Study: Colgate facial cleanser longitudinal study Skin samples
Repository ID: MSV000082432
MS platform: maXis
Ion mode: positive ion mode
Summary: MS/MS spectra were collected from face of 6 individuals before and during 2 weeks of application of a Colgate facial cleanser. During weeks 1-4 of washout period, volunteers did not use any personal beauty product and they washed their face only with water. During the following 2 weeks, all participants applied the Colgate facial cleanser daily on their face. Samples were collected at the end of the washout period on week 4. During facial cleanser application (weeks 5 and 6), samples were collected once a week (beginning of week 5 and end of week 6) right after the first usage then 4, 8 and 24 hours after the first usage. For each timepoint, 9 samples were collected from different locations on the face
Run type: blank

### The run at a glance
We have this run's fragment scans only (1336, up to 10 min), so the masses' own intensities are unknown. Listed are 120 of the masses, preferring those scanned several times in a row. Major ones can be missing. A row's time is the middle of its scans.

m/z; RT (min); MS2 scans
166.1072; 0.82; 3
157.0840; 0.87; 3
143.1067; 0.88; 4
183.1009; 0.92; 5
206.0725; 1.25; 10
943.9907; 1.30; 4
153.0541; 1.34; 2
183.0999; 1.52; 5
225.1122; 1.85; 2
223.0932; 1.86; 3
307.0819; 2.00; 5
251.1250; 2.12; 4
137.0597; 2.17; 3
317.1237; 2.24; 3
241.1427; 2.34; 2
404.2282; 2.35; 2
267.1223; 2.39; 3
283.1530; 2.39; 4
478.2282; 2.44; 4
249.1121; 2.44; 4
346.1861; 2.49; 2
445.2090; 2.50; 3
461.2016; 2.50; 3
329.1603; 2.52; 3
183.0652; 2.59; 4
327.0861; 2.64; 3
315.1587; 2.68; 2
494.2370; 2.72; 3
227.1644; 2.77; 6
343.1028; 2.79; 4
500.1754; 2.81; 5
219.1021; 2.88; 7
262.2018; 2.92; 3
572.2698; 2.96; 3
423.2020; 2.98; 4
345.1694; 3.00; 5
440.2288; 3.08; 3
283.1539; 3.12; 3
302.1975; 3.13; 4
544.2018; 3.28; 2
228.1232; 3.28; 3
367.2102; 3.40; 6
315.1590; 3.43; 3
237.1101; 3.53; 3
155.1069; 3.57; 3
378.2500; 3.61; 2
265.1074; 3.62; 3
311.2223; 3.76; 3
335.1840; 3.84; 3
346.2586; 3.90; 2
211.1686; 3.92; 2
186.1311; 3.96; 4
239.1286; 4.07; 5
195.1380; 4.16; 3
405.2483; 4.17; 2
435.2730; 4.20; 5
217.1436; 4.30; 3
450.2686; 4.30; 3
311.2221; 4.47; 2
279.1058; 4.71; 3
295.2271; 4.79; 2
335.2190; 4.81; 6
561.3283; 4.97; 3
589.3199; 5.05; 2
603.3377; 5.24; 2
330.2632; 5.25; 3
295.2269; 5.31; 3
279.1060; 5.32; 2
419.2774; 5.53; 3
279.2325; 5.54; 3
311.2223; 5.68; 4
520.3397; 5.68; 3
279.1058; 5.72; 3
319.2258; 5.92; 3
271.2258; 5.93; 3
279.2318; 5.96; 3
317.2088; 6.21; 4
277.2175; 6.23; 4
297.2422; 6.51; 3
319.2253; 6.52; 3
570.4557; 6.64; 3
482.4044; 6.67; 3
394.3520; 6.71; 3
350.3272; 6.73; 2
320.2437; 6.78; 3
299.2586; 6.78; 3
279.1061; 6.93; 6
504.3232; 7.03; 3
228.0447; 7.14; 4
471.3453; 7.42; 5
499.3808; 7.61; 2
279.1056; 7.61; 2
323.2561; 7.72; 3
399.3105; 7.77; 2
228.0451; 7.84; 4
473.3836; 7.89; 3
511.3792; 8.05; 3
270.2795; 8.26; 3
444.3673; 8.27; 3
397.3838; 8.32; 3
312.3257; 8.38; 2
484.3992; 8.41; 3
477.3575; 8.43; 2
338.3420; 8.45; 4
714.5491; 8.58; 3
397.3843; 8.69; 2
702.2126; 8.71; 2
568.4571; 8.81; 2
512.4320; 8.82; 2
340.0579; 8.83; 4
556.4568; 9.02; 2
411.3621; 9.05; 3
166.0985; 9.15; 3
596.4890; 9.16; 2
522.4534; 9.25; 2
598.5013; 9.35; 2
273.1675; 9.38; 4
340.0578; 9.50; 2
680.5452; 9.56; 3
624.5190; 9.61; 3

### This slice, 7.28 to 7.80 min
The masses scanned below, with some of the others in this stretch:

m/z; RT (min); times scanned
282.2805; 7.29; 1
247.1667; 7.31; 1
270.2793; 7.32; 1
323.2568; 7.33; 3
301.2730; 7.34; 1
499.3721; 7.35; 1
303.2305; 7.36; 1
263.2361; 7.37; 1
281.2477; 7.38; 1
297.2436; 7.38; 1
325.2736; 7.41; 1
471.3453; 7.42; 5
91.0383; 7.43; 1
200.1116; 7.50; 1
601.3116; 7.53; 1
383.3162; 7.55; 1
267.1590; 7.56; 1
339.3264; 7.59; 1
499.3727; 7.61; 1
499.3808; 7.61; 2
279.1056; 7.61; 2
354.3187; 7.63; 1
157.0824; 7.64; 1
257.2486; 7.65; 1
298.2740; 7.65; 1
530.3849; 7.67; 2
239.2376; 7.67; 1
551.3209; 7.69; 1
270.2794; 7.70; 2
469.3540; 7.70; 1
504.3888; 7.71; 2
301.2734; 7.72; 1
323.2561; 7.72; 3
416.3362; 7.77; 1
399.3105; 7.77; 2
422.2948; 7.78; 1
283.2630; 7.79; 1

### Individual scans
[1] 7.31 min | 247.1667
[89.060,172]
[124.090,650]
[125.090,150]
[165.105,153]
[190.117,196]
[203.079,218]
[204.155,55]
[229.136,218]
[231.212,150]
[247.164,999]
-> Ion formula probably C12H19N6+. This scan alone may not settle the call. Much of the strong signal is not assigned to this ion.

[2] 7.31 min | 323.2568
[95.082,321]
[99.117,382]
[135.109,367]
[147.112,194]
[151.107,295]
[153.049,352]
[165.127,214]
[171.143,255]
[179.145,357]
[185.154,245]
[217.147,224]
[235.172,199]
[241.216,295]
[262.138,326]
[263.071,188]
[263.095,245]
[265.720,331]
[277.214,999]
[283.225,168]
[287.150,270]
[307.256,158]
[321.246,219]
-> Neutral losses: C2H6O to 277.214. Fragments with one fitting formula: 99.117 C7H15+.

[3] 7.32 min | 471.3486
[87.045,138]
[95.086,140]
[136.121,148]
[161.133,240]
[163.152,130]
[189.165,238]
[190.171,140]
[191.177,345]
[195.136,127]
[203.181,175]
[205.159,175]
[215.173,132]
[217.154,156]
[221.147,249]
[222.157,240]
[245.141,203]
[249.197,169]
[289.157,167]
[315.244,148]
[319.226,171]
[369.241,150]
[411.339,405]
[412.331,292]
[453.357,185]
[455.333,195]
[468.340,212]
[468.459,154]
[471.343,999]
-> Composition C30H47O4+; not identified further. This scan alone may not settle the call. Much of the strong signal is not assigned to this ion.

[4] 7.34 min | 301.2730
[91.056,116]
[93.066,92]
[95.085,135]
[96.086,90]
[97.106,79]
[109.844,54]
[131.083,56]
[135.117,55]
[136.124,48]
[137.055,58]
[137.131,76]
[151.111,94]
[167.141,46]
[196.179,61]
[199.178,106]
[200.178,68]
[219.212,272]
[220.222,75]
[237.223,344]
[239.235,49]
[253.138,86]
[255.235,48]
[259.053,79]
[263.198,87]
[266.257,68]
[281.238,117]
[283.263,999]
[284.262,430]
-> Composition C18H37O3+; not identified further.
Chance of each structure for C18H36O3 [M+H]+:
2-hydroxyoctadecanoate, CCCCCCCCCCCCCCCCC(O)C(=O)O: 0.24
2-Hydroxyethyl palmitate, CCCCCCCCCCCCCCCC(=O)OCCO: 0.05
something else: 0.71

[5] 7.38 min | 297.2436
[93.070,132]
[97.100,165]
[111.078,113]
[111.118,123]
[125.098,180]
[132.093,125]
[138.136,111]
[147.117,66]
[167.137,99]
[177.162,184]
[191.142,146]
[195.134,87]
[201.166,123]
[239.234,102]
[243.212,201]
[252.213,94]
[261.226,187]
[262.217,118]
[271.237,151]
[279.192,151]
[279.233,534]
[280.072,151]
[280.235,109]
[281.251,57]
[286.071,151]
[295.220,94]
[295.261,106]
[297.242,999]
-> Neutral losses: H2O to 279.233, 3 H2O to 243.212. Assigned ions: 279.233 C18H31O2+, 177.162 C13H21+. Ion formula probably C18H33O3+.

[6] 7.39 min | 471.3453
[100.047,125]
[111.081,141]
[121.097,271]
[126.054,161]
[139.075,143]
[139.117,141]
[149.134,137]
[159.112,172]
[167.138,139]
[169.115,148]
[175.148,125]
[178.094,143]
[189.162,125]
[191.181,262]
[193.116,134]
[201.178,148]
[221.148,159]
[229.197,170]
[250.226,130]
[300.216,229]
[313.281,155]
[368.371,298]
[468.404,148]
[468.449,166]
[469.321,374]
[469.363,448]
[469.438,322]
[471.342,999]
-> Ion formula probably C30H47O4+. This scan alone may not settle the call. Much of the strong signal is not assigned to this ion.

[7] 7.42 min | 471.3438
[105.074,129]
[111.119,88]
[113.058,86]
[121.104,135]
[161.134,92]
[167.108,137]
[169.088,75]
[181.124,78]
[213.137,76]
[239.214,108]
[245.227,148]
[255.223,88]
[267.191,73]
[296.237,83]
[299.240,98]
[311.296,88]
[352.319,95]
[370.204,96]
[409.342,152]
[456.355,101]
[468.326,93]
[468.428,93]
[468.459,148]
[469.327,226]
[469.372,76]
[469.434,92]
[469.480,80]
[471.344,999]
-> Ion formula probably C30H47O4+. This scan alone may not settle the call.

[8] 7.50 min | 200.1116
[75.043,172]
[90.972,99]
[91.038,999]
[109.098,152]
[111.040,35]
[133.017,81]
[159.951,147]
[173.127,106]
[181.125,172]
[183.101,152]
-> Ion formula probably C6H18NO6+. This spectrum alone may not be enough to confirm it.

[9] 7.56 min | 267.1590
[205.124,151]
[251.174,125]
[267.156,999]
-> Ion formula probably C15H23O4+. This scan alone may not settle the call.

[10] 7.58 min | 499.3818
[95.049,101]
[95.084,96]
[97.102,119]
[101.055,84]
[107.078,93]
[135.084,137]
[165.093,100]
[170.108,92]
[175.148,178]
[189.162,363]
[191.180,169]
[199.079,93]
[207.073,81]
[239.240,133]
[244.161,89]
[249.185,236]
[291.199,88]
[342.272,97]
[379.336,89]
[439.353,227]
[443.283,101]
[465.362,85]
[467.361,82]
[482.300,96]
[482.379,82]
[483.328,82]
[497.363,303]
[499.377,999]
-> Ion formula probably C32H51O4+. This scan alone may not settle the call.

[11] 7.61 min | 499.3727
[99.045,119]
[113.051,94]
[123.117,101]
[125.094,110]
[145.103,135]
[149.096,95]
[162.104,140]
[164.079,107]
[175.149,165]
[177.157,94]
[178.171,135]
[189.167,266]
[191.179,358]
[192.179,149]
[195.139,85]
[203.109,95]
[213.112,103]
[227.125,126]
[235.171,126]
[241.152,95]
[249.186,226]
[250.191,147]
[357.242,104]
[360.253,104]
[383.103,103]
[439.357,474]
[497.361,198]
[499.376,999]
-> Ion formula probably C32H51O4+. This scan alone may not settle the call.

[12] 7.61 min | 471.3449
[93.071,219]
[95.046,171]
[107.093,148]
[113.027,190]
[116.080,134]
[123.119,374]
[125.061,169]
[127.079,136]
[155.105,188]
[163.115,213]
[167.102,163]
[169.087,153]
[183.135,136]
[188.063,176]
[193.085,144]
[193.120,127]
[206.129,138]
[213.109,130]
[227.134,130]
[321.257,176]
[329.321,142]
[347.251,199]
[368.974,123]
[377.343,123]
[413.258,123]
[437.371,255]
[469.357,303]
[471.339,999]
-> Fragments with one fitting formula: 116.080 C4H10N3O+, 93.071 C7H9+.

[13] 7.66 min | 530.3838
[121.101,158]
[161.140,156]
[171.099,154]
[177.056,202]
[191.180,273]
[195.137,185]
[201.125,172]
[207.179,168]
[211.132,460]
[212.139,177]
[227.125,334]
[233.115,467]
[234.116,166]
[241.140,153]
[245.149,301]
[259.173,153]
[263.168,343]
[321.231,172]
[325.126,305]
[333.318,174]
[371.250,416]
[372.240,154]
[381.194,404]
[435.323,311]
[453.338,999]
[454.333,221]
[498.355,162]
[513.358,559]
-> Neutral losses: NH3 to 513.358, CH4O to 498.355. Composition C32H52NO5+; not identified further.

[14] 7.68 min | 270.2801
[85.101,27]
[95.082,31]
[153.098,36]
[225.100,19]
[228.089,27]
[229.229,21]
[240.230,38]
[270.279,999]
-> Ion formula probably C17H36NO+. This scan alone may not settle the call.

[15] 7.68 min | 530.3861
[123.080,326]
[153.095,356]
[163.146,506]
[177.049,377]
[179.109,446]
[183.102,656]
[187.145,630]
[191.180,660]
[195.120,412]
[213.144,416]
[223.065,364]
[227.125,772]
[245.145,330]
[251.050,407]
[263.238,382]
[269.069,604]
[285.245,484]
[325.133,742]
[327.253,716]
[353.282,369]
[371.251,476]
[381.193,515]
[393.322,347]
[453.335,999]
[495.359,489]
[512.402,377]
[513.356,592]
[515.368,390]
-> Fragment formulas: 453.335 C30H45O3+, 327.253 C19H35O4+, 191.180 C14H23+. Ion formula probably C32H52NO5+.

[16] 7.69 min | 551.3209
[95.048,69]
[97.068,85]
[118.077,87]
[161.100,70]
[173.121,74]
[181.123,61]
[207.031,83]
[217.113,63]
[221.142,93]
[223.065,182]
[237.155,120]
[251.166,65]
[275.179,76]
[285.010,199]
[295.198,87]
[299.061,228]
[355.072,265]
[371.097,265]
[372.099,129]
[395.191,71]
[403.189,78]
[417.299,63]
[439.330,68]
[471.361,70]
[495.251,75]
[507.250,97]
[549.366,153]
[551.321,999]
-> Ion formula probably C25H52NaO9S+. This scan alone may not settle the call.

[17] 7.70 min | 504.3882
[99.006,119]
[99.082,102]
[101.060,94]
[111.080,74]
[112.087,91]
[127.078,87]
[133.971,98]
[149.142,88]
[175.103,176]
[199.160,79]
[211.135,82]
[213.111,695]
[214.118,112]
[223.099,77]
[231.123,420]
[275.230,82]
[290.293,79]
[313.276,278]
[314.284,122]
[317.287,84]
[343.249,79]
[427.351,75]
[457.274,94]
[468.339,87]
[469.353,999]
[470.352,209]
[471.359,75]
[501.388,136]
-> Neutral losses: H2O + NH3 to 469.353. Fragments with one fitting formula: 101.060 C5H9O2+.

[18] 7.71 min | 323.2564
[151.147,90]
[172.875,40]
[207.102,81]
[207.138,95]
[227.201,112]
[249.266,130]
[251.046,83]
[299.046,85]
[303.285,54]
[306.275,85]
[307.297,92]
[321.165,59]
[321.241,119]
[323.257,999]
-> Ion formula probably C20H35O3+. This scan alone may not settle the call.

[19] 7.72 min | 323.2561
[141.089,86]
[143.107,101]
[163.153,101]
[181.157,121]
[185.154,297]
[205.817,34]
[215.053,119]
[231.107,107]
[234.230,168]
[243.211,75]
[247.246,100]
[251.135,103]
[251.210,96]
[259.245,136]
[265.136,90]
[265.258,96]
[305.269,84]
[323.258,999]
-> Ion formula probably C20H35O3+. This scan alone may not settle the call.

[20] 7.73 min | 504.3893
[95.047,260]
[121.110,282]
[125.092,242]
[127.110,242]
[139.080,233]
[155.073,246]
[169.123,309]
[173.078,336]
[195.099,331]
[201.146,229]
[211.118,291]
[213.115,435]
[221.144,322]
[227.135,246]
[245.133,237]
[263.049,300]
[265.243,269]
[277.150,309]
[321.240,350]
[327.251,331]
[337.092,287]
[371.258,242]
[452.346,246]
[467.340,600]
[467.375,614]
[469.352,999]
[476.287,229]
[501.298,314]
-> Neutral losses: H2O + NH3 to 469.352. Fragments with one fitting formula: 169.123 C10H17O2+.

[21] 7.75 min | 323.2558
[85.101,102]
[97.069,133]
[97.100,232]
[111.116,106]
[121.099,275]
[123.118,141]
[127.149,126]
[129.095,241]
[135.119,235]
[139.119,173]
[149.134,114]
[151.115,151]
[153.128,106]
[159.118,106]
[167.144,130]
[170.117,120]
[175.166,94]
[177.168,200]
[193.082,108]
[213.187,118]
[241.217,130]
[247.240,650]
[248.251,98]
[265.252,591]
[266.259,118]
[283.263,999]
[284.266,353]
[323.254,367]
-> Ion formula probably C18H36NaO3+.

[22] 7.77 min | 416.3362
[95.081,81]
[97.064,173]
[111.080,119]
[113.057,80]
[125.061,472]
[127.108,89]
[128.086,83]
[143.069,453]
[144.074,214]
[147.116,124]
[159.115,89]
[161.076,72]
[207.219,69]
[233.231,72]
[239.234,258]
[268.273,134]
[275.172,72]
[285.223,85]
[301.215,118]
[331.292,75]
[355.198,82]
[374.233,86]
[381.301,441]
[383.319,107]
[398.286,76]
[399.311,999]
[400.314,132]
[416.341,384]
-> Neutral losses: NH3 to 399.311, H2O + NH3 to 381.301. Ion formula probably C23H46NO5+. This ion alone may not settle the call.

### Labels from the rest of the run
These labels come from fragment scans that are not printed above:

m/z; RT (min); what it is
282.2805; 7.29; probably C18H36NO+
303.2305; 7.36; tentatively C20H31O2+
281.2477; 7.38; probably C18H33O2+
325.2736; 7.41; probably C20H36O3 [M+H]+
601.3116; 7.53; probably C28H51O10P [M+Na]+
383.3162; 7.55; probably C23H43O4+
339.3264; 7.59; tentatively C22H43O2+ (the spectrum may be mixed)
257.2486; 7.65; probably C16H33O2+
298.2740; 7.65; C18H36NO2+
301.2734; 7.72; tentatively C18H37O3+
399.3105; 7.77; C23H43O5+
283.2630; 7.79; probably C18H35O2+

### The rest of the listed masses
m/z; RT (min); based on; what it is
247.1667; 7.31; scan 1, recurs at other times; tentatively C12H19N6+ (the spectrum may be mixed) (perhaps background, or a peak's tail)
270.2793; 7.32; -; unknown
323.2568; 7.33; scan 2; unknown
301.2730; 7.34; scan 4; C18H37O3+
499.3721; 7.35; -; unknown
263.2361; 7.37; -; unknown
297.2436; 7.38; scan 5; tentatively C18H33O3+
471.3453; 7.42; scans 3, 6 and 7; probably C30H47O4+ (the spectrum may be mixed)
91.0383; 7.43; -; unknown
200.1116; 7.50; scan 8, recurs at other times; tentatively C6H18NO6+ (perhaps background, or a peak's tail)
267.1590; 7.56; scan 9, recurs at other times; tentatively C15H23O4+ (perhaps background, or a peak's tail)
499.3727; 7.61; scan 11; tentatively C32H51O4+
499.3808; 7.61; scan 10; tentatively C32H51O4+
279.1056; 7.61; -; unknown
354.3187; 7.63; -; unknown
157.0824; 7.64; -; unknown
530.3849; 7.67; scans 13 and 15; probably C32H52NO5+
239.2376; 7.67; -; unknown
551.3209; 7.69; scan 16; tentatively C25H52NaO9S+
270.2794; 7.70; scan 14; tentatively C17H36NO+
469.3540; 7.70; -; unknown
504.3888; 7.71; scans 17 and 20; unknown
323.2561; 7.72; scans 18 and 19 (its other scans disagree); tentatively C20H35O3+
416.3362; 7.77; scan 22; tentatively C23H46NO5+
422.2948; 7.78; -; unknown